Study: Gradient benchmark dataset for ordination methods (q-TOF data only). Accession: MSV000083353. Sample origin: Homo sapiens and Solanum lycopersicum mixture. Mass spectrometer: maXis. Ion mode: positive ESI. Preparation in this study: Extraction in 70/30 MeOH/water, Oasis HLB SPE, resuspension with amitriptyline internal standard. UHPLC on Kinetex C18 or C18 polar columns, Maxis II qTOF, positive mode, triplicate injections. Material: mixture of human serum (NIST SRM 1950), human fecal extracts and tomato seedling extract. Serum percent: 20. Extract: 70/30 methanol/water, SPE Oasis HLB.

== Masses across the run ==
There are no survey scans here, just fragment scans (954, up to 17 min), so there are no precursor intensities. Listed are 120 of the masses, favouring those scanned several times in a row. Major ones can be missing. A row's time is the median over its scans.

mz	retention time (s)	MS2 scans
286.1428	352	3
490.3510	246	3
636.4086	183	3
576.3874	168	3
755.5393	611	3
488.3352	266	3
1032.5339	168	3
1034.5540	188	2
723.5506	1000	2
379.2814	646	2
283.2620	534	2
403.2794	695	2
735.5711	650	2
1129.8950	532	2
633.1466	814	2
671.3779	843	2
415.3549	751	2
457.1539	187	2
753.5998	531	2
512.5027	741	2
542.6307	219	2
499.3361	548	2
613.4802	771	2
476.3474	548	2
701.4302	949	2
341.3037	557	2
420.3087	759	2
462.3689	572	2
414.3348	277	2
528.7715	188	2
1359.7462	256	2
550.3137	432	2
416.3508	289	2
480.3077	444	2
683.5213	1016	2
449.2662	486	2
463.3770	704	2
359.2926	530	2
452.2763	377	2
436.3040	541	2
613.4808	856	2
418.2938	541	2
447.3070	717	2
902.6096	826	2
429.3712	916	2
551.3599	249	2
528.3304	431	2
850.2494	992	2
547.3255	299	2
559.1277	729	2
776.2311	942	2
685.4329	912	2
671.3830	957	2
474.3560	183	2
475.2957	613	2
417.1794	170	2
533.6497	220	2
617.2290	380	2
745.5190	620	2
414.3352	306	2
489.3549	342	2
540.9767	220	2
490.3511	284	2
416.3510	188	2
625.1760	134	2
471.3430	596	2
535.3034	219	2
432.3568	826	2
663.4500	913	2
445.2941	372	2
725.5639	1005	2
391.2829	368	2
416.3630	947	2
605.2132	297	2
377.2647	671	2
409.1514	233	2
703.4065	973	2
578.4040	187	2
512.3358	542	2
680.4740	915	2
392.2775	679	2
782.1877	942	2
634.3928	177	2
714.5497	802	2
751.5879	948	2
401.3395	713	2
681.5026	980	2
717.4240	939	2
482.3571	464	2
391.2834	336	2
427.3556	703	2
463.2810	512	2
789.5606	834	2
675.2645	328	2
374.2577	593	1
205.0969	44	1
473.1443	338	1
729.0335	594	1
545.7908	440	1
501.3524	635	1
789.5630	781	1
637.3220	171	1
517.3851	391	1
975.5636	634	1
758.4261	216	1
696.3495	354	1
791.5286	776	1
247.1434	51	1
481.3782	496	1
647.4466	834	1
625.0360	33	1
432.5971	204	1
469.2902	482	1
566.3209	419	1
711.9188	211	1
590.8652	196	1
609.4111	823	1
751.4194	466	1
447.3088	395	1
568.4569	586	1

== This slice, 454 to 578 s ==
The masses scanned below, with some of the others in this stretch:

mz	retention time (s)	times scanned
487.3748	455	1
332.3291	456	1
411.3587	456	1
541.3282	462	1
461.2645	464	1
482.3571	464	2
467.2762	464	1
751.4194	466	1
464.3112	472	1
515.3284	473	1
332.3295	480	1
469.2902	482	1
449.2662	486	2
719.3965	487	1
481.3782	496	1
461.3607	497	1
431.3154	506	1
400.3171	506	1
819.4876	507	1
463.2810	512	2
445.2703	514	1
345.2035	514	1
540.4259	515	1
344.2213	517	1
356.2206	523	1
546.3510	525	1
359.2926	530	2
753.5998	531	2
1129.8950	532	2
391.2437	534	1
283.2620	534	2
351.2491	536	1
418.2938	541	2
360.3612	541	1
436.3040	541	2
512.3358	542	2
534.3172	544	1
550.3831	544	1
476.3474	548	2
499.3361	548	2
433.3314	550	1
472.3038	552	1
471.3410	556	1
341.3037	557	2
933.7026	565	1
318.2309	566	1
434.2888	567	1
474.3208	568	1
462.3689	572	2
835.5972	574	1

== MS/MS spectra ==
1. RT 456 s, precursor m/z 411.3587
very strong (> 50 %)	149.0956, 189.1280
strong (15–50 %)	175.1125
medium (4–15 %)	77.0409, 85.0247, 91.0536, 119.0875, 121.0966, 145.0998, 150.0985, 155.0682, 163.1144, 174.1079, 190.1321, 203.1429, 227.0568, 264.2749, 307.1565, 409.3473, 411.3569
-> Low-mass fragments fit 121.0966 C4H13N2O2+. Candidate ion formulas, none certain: C29H47O+, score 0.35; C24H47N2O3+, score 0.18. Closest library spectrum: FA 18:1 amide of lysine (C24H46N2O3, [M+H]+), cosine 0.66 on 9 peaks; too weak to name it.

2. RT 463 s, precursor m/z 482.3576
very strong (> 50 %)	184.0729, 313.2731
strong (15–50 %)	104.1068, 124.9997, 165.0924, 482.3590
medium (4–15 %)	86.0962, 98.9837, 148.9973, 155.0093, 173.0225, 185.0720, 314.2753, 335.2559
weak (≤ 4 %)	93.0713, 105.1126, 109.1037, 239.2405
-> Tentatively the lipid PC O-16:0 (C24H52NO6P, [M+H]+).
Peaks: 86.0962 = C5H12N+; 98.9837 = H4O4P+; 104.1068 = C5H14NO+; 124.9997 = C2H6O4P+; 155.0093 = C3H8O5P+; 184.0729 = C5H15NO4P+; 313.2731 = C19H37O3+; 335.2559 = C21H35O3+; 482.3590 = precursor

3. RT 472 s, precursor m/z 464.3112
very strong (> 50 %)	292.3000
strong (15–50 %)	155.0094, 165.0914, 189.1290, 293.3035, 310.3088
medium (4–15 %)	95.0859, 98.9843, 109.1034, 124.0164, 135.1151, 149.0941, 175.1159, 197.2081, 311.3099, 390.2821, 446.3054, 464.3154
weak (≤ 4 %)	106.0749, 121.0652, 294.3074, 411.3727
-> Likely formula C23H46NO6P ([M+H]+, ion C23H47NO6P+). Likely class: Glycerophospholipids.
Candidates for C23H46NO6P [M+H]+, with the chance of each: CCCCCC=CCC=CCCCCCCCCNCCOP(=O)(O)OCC(O)CO (in silico): 0.14; something else: 0.86
Peaks: 95.0859 = C7H11+; 98.9843 = H4O4P+; 124.0164 = C2H7NO3P+; 155.0094 = C3H8O5P+; 165.0914 = C10H13O2+; 292.3000 = C20H38N+; 310.3088 = C20H40NO+; 464.3154 = precursor

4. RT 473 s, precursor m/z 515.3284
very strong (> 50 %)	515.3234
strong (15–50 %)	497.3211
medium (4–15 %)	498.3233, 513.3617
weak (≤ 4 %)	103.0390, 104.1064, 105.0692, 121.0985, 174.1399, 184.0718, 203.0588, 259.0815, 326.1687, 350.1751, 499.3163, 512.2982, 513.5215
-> Losses from the precursor: H2O to 497.3211. Low-mass fragments fit 105.0692 C8H9+, 104.1064 C5H14NO+, 103.0390 C4H7O3+. Possible markers: 104.1064 (choline).

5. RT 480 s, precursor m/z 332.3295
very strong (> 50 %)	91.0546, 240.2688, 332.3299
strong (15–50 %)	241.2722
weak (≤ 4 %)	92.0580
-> [M]+ of C23H42N: Benzyl-dimethyl-tetradecylammonium, CCCCCCCCCCCCCC[N+](C)(C)Cc1ccccc1, or an isomer much like it. Likely class: Benzene and substituted derivatives.
Candidates for C23H42N [M]+, with the chance of each: Benzyl-dimethyl-tetradecylammonium, CCCCCCCCCCCCCC[N+](C)(C)Cc1ccccc1: 0.49; something else: 0.51
Peaks: 91.0546 = C7H7+; 240.2688 = C16H34N+ (C7H8 lost); 332.3299 = precursor

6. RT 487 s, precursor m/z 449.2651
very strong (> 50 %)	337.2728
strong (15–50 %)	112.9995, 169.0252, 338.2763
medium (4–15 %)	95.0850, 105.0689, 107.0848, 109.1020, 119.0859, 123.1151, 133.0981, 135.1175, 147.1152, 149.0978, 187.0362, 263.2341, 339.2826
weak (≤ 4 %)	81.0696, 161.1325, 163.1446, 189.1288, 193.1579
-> [M+H]+ of C22H41O7P; a weak lead is CCCCCC=CCC=CCCCCCCCC(=O)OCC(O)COP(=O)(O)OC or something close to it. Likely class: Glycerophospholipids.
Candidates for C22H41O7P [M+H]+, with the chance of each: CCCCCC=CCC=CCCCCCCCC(=O)OCC(O)COP(=O)(O)OC: 0.28; CCCCCC=CCC=CCCCCCCCC(=O)OC(CO)COP(=O)(O)OC (in silico): 0.05; something else: 0.67
Peaks: 95.0850 = C7H11+; 105.0689 = C8H9+; 107.0848 = C8H11+; 109.1020 = C8H13+; 112.9995 = CH6O4P+; 119.0859 = C9H11+; 135.1175 = C10H15+; 169.0252 = C4H10O5P+; 187.0362 = C4H12O6P+; 337.2728 = C21H37O3+

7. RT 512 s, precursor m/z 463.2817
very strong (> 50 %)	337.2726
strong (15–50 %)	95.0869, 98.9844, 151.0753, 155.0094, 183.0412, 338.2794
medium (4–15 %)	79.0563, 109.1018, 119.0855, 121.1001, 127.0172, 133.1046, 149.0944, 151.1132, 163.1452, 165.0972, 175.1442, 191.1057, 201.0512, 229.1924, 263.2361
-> [M+H]+ of C23H43O7P; a weak lead is CCCCCC=CCC=CCCCCCCCC(=O)OCC(O)COP(=O)(O)OCC or something close to it. Likely class: Glycerophospholipids.
Candidates for C23H43O7P [M+H]+, with the chance of each: CCCCCC=CCC=CCCCCCCCC(=O)OCC(O)COP(=O)(O)OCC: 0.25; CCCCCC=CCC=CCCCCCCCC(=O)OC(CO)COP(=O)(O)OCC (in silico): 0.05; something else: 0.70
Peaks: 98.9844 = H4O4P+; 109.1018 = C8H13+; 119.0855 = C9H11+; 121.1001 = C9H13+; 151.0753 = C9H11O2+; 155.0094 = C3H8O5P+; 183.0412 = C5H12O5P+; 191.1057 = C12H15O2+; 201.0512 = C5H14O6P+; 263.2361 = C18H31O+; 337.2726 = C21H37O3+

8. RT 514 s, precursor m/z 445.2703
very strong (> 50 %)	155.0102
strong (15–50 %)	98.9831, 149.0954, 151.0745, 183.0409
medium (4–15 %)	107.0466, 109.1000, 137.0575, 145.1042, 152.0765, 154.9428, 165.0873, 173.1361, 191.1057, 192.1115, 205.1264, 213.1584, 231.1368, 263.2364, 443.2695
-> Comes out with scan 7, and together they fit one molecule, C23H43O7P, as [M+H]+ there and [M+H-H2O]+ here. That would make the ion C23H42O6P+.
Peaks: 98.9831 = H4O4P+; 149.0954 = C10H13O+; 151.0745 = C9H11O2+; 155.0102 = C3H8O5P+; 183.0409 = C5H12O5P+; 191.1057 = C12H15O2+; 231.1368 = C15H19O2+; 263.2364 = C18H31O+

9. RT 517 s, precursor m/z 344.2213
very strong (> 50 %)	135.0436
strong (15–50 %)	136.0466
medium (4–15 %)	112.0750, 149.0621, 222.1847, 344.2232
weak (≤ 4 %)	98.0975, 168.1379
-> Ion formula C21H30NO3+; adduct and structure open. Likely class: Benzodioxoles.
Peaks: 112.0750 = C6H10NO+; 135.0436 = C8H7O2+; 222.1847 = C14H24NO+; 344.2232 = precursor

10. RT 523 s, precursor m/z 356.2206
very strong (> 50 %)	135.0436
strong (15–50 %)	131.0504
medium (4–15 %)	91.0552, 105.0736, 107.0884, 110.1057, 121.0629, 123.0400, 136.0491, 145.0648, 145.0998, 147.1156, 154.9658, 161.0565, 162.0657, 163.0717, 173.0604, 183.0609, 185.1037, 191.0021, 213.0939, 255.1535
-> Ion formula C22H30NO3+; adduct and structure open. Likely class: Benzodioxoles.
Peaks: 135.0436 = C8H7O2+; 145.0648 = C10H9O+; 173.0604 = C11H9O2+

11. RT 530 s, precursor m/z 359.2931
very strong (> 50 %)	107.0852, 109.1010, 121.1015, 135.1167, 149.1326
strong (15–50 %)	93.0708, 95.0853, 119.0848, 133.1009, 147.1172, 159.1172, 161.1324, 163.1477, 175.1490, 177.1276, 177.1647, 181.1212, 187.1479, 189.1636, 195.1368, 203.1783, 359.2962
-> Ion formula C24H39O2+; adduct and structure open. Likely class: Steroids and steroid derivatives.
Peaks: 95.0853 = C7H11+; 107.0852 = C8H11+; 109.1010 = C8H13+; 119.0848 = C9H11+; 121.1015 = C9H13+; 133.1009 = C10H13+; 135.1167 = C10H15+; 147.1172 = C11H15+; 149.1326 = C11H17+; 159.1172 = C12H15+; 161.1324 = C12H17+; 163.1477 = C12H19+; 175.1490 = C13H19+; 177.1276 = C12H17O+; 181.1212 = C11H17O2+; 187.1479 = C14H19+; 189.1636 = C14H21+; 195.1368 = C12H19O2+; 203.1783 = C15H23+; 359.2962 = precursor

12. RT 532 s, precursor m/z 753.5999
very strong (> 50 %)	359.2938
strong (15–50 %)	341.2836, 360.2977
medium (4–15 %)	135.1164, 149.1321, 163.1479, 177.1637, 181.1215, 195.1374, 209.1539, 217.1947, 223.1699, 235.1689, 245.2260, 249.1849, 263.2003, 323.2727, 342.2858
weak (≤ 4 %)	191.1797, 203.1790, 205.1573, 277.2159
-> Ion formula C48H81O6+; adduct and structure open. Likely class: Steroids and steroid derivatives.
Peaks: 135.1164 = C10H15+; 149.1321 = C11H17+; 163.1479 = C12H19+; 177.1637 = C13H21+; 181.1215 = C11H17O2+; 195.1374 = C12H19O2+; 209.1539 = C13H21O2+; 217.1947 = C16H25+; 223.1699 = C14H23O2+; 235.1689 = C15H23O2+; 245.2260 = C18H29+; 249.1849 = C16H25O2+; 263.2003 = C17H27O2+; 323.2727 = C24H35+; 341.2836 = C24H37O+; 359.2938 = C24H39O2+

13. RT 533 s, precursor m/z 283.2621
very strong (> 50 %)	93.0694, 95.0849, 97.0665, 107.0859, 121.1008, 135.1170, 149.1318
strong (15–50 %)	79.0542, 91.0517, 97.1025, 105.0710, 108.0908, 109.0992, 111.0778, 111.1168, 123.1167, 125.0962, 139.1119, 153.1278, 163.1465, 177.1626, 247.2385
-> Likely formula C18H34O2 ([M+H]+, ion C18H35O2+). Likely class: Fatty Acyls.
Peaks: 79.0542 = C6H7+; 93.0694 = C7H9+; 95.0849 = C7H11+; 107.0859 = C8H11+; 111.1168 = C8H15+; 121.1008 = C9H13+; 123.1167 = C9H15+; 125.0962 = C8H13O+; 135.1170 = C10H15+; 139.1119 = C9H15O+; 149.1318 = C11H17+; 153.1278 = C10H17O+

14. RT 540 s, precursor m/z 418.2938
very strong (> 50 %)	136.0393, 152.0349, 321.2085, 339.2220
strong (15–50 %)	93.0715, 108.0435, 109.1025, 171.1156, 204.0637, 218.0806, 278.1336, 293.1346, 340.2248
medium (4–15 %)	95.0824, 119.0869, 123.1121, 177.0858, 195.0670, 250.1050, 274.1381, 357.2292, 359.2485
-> Ion formula C25H40NO4+; adduct and structure open. A better scan would help confirm this.

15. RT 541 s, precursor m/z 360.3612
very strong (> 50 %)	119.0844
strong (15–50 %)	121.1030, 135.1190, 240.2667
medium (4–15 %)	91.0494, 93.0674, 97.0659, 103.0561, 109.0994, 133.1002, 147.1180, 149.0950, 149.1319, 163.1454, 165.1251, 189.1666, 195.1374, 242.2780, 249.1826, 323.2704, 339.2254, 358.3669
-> Ion formula probably C25H46N+.

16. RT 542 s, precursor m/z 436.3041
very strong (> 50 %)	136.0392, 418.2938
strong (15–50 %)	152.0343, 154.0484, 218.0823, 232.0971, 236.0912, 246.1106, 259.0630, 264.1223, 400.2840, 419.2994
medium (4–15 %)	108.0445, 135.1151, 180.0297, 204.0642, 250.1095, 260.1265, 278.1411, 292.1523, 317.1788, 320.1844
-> Likely formula C25H41NO5 ([M+H]+, ion C25H42NO5+). Likely class: Benzene and substituted derivatives.
Candidates for C25H41NO5 [M+H]+, with the chance of each: CCCCCCC(O)CCCCCCCCCCC(=O)Nc1ccc(O)c(C(=O)O)c1 (in silico): 0.21; something else: 0.79
Peaks: 108.0445 = C6H6NO+; 136.0392 = C7H6NO2+; 152.0343 = C7H6NO3+; 180.0297 = C8H6NO4+; 204.0642 = C11H10NO3+; 232.0971 = C13H14NO3+; 236.0912 = C12H14NO4+; 264.1223 = C14H18NO4+; 292.1523 = C16H22NO4+; 320.1844 = C18H26NO4+; 400.2840 = C25H38NO3+ (2 H2O lost); 418.2938 = C25H40NO4+ (H2O lost)

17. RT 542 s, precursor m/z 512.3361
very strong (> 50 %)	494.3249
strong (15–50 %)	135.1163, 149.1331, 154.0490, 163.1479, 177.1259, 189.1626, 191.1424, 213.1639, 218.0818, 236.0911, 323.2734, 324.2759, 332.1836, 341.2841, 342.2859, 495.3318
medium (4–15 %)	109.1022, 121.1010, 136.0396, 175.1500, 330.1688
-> Likely formula C31H45NO5 ([M+H]+, ion C31H46NO5+). Likely class: Steroids and steroid derivatives.
Candidates for C31H45NO5 [M+H]+, with the chance of each: CC(CCC(=O)Nc1ccc(O)c(C(=O)O)c1)C1CCC2C3CCC4CC(O)CCC4(C)C3CCC12C (in silico): 0.20; CC(CCC(=O)Nc1ccc(O)c(C(=O)O)c1)C1CCC2C3C(O)CC4CCCCC4(C)C3CCC12C: 0.05; something else: 0.75
Peaks: 121.1010 = C9H13+; 135.1163 = C10H15+; 136.0396 = C7H6NO2+; 149.1331 = C11H17+; 154.0490 = C7H8NO3+; 163.1479 = C12H19+; 189.1626 = C14H21+; 191.1424 = C13H19O+; 213.1639 = C16H21+; 218.0818 = C12H12NO3+; 236.0911 = C12H14NO4+; 323.2734 = C24H35+; 330.1688 = C19H24NO4+; 332.1836 = C19H26NO4+; 341.2841 = C24H37O+; 494.3249 = C31H44NO4+ (H2O lost); 495.3318 = C31H45NO4+•

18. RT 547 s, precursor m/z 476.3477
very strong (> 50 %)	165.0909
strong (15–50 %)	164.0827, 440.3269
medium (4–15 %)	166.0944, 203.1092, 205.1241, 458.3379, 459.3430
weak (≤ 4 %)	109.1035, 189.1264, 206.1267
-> Losses from the precursor: H2O to 458.3379, 2 H2O to 440.3269.

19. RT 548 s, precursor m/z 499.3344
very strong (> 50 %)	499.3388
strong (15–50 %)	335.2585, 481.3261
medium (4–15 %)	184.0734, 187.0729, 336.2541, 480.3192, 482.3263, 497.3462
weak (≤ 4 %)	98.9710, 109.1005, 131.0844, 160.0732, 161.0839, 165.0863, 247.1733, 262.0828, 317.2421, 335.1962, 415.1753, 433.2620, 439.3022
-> Likely formula C29H48O5 ([M+Na]+, ion C29H48NaO5+). Likely class: Prenol lipids. A better scan would help confirm this.
Candidates for C29H48O5 [M+Na]+, with the chance of each: CC1=C(C)C(=O)C(CCC(C)(O)CCCC(C)CCCC(C)CCCC(C)C(=O)O)=C(C)C1=O: 0.18; Cc1c(C)c2c(c(C)c1O)CCC(C)(CCCC(C)CCCC(C)(O)CCCC(C)C(=O)O)O2 (in silico): 0.13; something else: 0.69
Peaks: 109.1005 = C8H13+; 131.0844 = C10H11+; 187.0729 = C10H12NaO2+; 335.2585 = C21H35O3+; 481.3261 = C29H46NaO4+ (H2O lost); 499.3388 = precursor

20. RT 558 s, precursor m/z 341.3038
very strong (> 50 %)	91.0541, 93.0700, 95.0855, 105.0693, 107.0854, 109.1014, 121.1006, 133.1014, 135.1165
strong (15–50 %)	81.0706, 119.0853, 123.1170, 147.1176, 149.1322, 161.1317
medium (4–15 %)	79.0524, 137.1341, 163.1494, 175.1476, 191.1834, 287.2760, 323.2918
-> Ion formula C21H41O3+; adduct and structure open.
Peaks: 81.0706 = C6H9+; 91.0541 = C7H7+; 93.0700 = C7H9+; 95.0855 = C7H11+; 105.0693 = C8H9+; 107.0854 = C8H11+; 109.1014 = C8H13+; 119.0853 = C9H11+; 121.1006 = C9H13+; 123.1170 = C9H15+; 133.1014 = C10H13+; 135.1165 = C10H15+; 147.1176 = C11H15+; 149.1322 = C11H17+; 161.1317 = C12H17+; 175.1476 = C13H19+

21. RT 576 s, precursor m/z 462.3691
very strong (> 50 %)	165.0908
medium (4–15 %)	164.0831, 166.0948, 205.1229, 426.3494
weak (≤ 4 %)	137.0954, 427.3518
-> Losses from the precursor: 2 H2O to 426.3494. Candidate ion formulas, none certain: C25H53NO4P+, score 0.84; C27H48N3O3+, score 0.14. Top candidate: [M+H]+ of C25H52NO4P.

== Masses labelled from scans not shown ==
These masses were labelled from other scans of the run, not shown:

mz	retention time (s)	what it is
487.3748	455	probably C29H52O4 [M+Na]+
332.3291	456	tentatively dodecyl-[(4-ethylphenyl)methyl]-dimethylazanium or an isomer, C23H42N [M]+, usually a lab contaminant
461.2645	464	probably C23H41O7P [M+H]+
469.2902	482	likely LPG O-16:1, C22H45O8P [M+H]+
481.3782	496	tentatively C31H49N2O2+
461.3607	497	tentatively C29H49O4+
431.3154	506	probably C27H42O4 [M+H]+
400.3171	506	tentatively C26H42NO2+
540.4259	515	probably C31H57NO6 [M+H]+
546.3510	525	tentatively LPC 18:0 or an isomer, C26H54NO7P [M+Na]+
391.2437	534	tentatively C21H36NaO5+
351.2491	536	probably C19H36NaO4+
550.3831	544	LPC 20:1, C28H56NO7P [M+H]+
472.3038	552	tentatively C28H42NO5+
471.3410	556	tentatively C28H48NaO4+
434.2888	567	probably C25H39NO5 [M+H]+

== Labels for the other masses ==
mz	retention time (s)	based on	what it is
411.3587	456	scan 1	not assigned
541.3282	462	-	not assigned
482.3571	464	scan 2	tentatively PC O-16:0, C24H52NO6P [M+H]+
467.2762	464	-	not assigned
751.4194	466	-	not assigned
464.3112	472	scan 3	probably C23H46NO6P [M+H]+
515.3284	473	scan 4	not assigned
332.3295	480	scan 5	Benzyl-dimethyl-tetradecylammonium or an isomer, C23H42N [M]+, usually a lab contaminant
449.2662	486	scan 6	tentatively CCCCCC=CCC=CCCCCCCCC(=O)OCC(O)COP(=O)(O)OC or an isomer, C22H41O7P [M+H]+
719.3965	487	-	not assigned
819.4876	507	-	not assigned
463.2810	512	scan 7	tentatively CCCCCC=CCC=CCCCCCCCC(=O)OCC(O)COP(=O)(O)OCC or an isomer, C23H43O7P [M+H]+
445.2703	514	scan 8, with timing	probably [M+H-H2O]+ of the molecule that gives 463.2810 (tentatively CCCCCC=CCC=CCCCCCCCC(=O)OCC(O)COP(=O)(O)OCC or an isomer)
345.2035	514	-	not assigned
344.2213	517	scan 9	C21H30NO3+
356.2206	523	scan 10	C22H30NO3+
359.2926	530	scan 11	C24H39O2+
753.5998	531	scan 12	C48H81O6+
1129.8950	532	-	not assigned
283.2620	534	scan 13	probably C18H34O2 [M+H]+
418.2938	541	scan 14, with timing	probably [M+H-H2O]+ of the molecule that gives 436.3040 (C25H41NO5)
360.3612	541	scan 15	tentatively C25H46N+
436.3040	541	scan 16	probably C25H41NO5 [M+H]+
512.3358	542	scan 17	probably C31H45NO5 [M+H]+
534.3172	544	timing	probably [M+Na]+ of the molecule that gives 512.3358 (C31H45NO5)
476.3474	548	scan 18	not assigned
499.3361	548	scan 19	probably C29H48O5 [M+Na]+
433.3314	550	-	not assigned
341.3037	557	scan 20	C21H41O3+
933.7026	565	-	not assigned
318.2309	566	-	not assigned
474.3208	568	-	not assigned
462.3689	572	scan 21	not assigned
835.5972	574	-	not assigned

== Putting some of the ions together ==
- At 512 s, 2 masses probably come from one molecule, tentatively CCCCCC=CCC=CCCCCCCCC(=O)OCC(O)COP(=O)(O)OCC or an isomer (C23H43O7P): 463.2810 [M+H]+ and 445.2703 [M+H-H2O]+.
- At 541 s, 2 masses probably come from one molecule, C25H41NO5: 436.3040 [M+H]+ and 418.2938 [M+H-H2O]+.
- At 542 s, 2 masses probably come from one molecule, C31H45NO5: 512.3358 [M+H]+ and 534.3172 [M+Na]+.